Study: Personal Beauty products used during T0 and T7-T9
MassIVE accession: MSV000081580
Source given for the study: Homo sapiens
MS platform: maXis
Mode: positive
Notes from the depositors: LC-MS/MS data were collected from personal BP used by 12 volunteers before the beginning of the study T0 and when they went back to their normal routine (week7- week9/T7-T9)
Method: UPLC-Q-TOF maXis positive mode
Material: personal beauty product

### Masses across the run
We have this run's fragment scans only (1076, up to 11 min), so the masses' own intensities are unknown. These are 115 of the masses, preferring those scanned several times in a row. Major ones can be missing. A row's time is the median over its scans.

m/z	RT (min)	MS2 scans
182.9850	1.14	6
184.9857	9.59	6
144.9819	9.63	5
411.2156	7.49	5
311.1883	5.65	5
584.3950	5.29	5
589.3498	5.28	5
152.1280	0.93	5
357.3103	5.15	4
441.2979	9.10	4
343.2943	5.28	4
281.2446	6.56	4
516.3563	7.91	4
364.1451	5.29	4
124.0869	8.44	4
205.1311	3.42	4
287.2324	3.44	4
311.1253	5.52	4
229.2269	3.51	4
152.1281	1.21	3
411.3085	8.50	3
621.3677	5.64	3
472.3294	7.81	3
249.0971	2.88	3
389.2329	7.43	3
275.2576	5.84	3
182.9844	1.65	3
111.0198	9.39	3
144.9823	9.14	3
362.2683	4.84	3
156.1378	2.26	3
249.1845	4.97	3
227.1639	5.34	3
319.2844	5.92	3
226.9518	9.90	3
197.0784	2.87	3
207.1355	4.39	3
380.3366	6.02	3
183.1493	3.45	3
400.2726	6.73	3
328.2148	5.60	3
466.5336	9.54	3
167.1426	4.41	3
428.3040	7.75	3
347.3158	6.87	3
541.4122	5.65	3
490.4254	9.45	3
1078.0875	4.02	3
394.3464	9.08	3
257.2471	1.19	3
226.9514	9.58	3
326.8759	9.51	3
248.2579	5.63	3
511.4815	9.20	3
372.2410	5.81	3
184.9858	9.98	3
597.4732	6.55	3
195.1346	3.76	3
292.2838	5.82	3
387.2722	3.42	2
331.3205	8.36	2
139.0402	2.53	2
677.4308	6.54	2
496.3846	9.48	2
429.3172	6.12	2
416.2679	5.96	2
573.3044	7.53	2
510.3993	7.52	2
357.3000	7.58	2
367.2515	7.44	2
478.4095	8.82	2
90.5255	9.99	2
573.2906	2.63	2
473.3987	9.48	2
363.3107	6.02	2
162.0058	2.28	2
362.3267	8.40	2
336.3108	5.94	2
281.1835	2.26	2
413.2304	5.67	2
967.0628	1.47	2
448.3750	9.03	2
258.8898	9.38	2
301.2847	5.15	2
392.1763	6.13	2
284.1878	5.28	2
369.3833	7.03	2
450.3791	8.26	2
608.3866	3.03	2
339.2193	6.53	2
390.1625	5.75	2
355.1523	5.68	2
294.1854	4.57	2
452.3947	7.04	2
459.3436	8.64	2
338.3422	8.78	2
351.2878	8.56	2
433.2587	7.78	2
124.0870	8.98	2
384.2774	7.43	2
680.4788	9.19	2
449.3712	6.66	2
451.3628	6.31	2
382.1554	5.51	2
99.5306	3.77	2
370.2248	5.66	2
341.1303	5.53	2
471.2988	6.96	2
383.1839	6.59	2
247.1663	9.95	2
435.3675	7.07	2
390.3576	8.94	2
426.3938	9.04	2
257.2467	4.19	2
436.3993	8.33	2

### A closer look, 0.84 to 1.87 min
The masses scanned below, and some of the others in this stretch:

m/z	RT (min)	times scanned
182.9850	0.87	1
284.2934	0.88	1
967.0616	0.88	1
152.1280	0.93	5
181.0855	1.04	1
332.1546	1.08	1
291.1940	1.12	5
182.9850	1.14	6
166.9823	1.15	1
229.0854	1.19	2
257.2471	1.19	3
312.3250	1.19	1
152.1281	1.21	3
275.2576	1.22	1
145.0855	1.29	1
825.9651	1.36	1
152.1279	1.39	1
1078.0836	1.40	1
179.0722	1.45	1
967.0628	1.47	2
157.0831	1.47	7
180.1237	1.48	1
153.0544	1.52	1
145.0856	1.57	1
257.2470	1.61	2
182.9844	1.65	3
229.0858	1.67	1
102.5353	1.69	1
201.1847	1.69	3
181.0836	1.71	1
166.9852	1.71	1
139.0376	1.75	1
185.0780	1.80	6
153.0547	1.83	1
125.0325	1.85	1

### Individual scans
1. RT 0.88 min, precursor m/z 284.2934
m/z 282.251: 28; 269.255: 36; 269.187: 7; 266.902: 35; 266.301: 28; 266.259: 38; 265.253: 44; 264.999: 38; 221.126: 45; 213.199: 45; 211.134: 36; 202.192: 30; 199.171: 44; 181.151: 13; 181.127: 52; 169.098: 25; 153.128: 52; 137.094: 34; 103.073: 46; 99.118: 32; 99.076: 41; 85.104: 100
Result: Best ion formula, uncertain: C18H38NO+. A better scan would help confirm this. Much of the strong signal is not assigned to this ion.

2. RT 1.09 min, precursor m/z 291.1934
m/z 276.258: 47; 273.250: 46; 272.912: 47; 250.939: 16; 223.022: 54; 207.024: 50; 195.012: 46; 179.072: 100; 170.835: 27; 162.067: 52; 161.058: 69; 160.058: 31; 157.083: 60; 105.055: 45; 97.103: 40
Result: Ion formula C18H27O3+; adduct and structure open. A better scan would help confirm this. Much of the strong signal is not assigned to this ion.

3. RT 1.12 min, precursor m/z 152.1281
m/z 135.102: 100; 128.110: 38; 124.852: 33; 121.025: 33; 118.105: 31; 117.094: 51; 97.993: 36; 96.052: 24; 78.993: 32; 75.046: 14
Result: Best ion formula, uncertain: C6H18NO3+. A better scan would help confirm this. Much of the strong signal is not assigned to this ion.

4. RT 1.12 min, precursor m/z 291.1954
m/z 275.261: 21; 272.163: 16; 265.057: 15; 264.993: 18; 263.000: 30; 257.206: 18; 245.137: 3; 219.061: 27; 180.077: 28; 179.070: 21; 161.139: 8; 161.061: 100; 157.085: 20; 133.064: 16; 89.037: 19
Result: Tentatively Octinoxate, CCCCC(CC)COC(=O)C=Cc1ccc(OC)cc1 or a related isomer (C18H26O3, [M+H]+). Likely class: Cinnamic acids and derivatives.
Candidates for C18H26O3 [M+H]+, with the chance of each: Octinoxate, CCCCC(CC)COC(=O)C=Cc1ccc(OC)cc1: 0.44 | octyl 3-(4-methoxyphenyl)prop-2-enoate, CCCCCCCCOC(=O)C=Cc1ccc(OC)cc1: 0.09 | octan-2-yl (E)-3-(4-methoxyphenyl)prop-2-enoate, CCCCCCC(C)OC(=O)C=Cc1ccc(OC)cc1: 0.07 | octan-3-yl 3-(4-methoxyphenyl)prop-2-enoate, CCCCCC(CC)OC(=O)C=Cc1ccc(OC)cc1: 0.06 | 4-ethylhexyl (E)-3-(4-methoxyphenyl)prop-2-enoate, CCC(CC)CCCOC(=O)C=Cc1ccc(OC)cc1: 0.05 | something else: 0.29
Peak formulas, by exact mass: 179.070 = C10H11O3+ | 161.061 = C10H9O2+ | 157.085 = C8H13O3+ | 133.064 = C9H9O+

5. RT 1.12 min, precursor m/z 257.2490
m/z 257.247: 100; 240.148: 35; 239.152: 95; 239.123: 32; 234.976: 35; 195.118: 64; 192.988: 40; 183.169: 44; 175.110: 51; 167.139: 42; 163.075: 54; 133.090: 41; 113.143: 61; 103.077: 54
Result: Best ion formula, uncertain: C16H33O2+. A better scan would help confirm this. Much of the strong signal is not assigned to this ion.

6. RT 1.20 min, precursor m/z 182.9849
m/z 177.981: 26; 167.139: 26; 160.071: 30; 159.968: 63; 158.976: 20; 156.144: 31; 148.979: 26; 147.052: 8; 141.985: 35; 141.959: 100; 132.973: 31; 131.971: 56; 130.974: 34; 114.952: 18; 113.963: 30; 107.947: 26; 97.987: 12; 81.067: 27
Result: Reads as inorganic or metal-containing ion. A better scan would help confirm this.

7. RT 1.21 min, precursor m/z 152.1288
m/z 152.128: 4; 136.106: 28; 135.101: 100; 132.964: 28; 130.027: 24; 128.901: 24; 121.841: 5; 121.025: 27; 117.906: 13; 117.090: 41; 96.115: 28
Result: Best ion formula, uncertain: C6H18NO3+. A better scan would help confirm this.

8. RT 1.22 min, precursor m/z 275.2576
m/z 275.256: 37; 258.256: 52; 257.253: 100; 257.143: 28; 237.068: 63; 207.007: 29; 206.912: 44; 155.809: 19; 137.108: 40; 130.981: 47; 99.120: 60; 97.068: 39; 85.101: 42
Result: By mass alone: 85.101 C6H13+. No confident formula. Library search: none.

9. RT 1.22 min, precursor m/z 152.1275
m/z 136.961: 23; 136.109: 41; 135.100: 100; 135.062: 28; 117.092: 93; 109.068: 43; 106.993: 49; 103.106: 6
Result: C6H18NO3+; most likely C6H14O3 as [M+NH4]+. No structure assigned. A better scan would help confirm this.
Candidates for C6H14O3 [M+NH4]+, with the chance of each: 1,1'-oxydi-2-propanol, CC(O)COCC(C)O: 0.11 | 2-(2-Ethoxyethoxy)ethanol, CCOCCOCCO: 0.09 | something else: 0.80
Peak formulas, by exact mass: 135.100 = C6H15O3+ (loss of NH3) | 117.092 = C6H13O2+ (loss of H2O + NH3)

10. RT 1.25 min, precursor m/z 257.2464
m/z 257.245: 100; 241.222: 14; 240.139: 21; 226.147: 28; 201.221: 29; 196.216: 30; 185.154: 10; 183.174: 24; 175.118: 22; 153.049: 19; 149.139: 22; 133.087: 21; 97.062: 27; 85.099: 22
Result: Best ion formula, uncertain: C16H33O2+. A better scan would help confirm this. Much of the strong signal is not assigned to this ion.

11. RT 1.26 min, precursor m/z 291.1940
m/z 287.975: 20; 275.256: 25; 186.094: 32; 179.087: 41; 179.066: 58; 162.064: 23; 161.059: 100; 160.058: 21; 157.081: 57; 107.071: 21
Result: [M+H]+ of C18H26O3; best candidate, uncertain: Octinoxate, CCCCC(CC)COC(=O)C=Cc1ccc(OC)cc1. Much of the strong signal is not assigned to this ion.

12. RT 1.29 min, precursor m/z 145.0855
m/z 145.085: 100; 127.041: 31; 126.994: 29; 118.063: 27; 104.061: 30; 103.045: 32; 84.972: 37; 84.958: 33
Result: Best ion formula, uncertain: C7H13O3+. A better scan would help confirm this. Much of the strong signal is not assigned to this ion.

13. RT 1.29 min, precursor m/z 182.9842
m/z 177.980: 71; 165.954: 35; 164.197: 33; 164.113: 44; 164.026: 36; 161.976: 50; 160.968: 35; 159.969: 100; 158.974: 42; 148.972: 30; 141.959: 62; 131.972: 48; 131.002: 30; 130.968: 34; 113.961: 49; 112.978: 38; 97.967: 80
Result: Reads as inorganic or metal-containing ion.

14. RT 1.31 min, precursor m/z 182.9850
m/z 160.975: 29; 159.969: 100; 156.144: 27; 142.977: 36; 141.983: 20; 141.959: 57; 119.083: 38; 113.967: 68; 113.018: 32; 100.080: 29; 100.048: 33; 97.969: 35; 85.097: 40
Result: Reads as inorganic or metal-containing ion. A better scan would help confirm this.

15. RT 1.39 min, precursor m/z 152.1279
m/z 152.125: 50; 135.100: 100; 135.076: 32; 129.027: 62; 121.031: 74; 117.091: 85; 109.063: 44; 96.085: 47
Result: Ion formula C6H18NO3+; adduct and structure open. A better scan would help confirm this. Much of the strong signal is not assigned to this ion.

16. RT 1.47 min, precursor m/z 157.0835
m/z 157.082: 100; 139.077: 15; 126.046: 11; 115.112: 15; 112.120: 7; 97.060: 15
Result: Ion formula C6H14NaO3+; adduct and structure open. Another ion of the same compound would help confirm this.

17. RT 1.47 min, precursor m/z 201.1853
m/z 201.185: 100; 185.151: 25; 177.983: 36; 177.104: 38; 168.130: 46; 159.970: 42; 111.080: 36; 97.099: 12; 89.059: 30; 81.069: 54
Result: Best ion formula, uncertain: C12H25O2+.

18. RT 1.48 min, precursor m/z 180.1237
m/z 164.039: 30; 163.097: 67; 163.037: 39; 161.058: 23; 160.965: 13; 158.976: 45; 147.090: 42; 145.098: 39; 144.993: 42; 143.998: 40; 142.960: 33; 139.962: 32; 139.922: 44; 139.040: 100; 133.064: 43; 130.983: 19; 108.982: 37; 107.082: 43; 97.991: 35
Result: Best ion formula, uncertain: C7H18NO4+. A better scan would help confirm this. Much of the strong signal is not assigned to this ion.

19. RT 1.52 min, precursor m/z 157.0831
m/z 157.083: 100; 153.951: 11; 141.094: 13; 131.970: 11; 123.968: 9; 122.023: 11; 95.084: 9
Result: Best ion formula, uncertain: C6H14NaO3+. Another ion of the same compound would help confirm this.

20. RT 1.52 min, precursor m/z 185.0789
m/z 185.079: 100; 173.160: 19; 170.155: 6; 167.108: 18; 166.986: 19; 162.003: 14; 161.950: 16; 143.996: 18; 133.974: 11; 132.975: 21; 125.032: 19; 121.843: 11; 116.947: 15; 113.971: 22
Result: Best ion formula, uncertain: C7H14NaO4+. Another ion of the same compound would help confirm this. Much of the strong signal is not assigned to this ion.

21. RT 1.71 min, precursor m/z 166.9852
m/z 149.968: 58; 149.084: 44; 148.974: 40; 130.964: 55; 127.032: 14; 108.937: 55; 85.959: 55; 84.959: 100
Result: Mass differences fit H2O to 148.974, 2 H2O to 130.964. No confident formula. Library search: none.

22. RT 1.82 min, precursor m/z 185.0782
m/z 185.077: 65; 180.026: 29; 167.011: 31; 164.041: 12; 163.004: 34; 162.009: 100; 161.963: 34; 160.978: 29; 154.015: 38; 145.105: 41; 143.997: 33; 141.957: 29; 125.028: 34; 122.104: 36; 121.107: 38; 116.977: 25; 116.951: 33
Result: Best ion formula, uncertain: C7H14NaO4+. Another ion of the same compound would help confirm this. Much of the strong signal is not assigned to this ion.

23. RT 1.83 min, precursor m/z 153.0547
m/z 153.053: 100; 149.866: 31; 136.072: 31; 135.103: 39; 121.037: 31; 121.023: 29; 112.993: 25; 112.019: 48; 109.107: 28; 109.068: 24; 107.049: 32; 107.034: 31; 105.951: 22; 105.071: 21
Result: C8H9O3+; most likely C8H8O3 as [M+H]+. No structure assigned. Much of the strong signal is not assigned to this ion.

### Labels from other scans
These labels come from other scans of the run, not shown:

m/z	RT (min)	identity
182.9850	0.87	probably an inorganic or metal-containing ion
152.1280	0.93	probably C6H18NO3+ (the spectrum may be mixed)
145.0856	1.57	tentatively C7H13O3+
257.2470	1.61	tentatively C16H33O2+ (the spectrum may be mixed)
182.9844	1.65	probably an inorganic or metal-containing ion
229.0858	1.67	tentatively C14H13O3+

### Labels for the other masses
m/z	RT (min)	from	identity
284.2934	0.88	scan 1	tentatively C18H38NO+ (the spectrum may be mixed)
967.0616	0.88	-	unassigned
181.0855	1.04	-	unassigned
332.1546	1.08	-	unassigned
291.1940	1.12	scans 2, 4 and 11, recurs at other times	tentatively Octinoxate or an isomer, C18H26O3 [M+H]+, usually a lab contaminant (perhaps background, or a peak's tail)
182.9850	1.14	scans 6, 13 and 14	probably an inorganic or metal-containing ion
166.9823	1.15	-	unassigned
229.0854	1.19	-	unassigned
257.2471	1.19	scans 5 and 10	tentatively C16H33O2+ (the spectrum may be mixed)
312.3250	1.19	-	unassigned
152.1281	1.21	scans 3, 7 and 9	probably C6H14O3 [M+NH4]+
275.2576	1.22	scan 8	unassigned
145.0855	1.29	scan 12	tentatively C7H13O3+ (the spectrum may be mixed)
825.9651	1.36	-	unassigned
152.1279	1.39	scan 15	probably C6H18NO3+ (the spectrum may be mixed)
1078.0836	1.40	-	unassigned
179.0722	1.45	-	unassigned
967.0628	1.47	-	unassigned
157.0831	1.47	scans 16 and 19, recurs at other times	probably C6H14NaO3+ (perhaps background, or a peak's tail)
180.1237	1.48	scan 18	tentatively C7H18NO4+ (the spectrum may be mixed)
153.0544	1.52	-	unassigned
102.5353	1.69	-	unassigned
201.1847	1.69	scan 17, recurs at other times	tentatively C12H25O2+ (perhaps background, or a peak's tail)
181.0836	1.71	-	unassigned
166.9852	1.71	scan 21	unassigned
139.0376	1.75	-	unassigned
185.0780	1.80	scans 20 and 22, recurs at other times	tentatively C7H14NaO4+ (the spectrum may be mixed) (perhaps background, or a peak's tail)
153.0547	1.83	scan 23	probably C8H8O3 [M+H]+ (the spectrum may be mixed)
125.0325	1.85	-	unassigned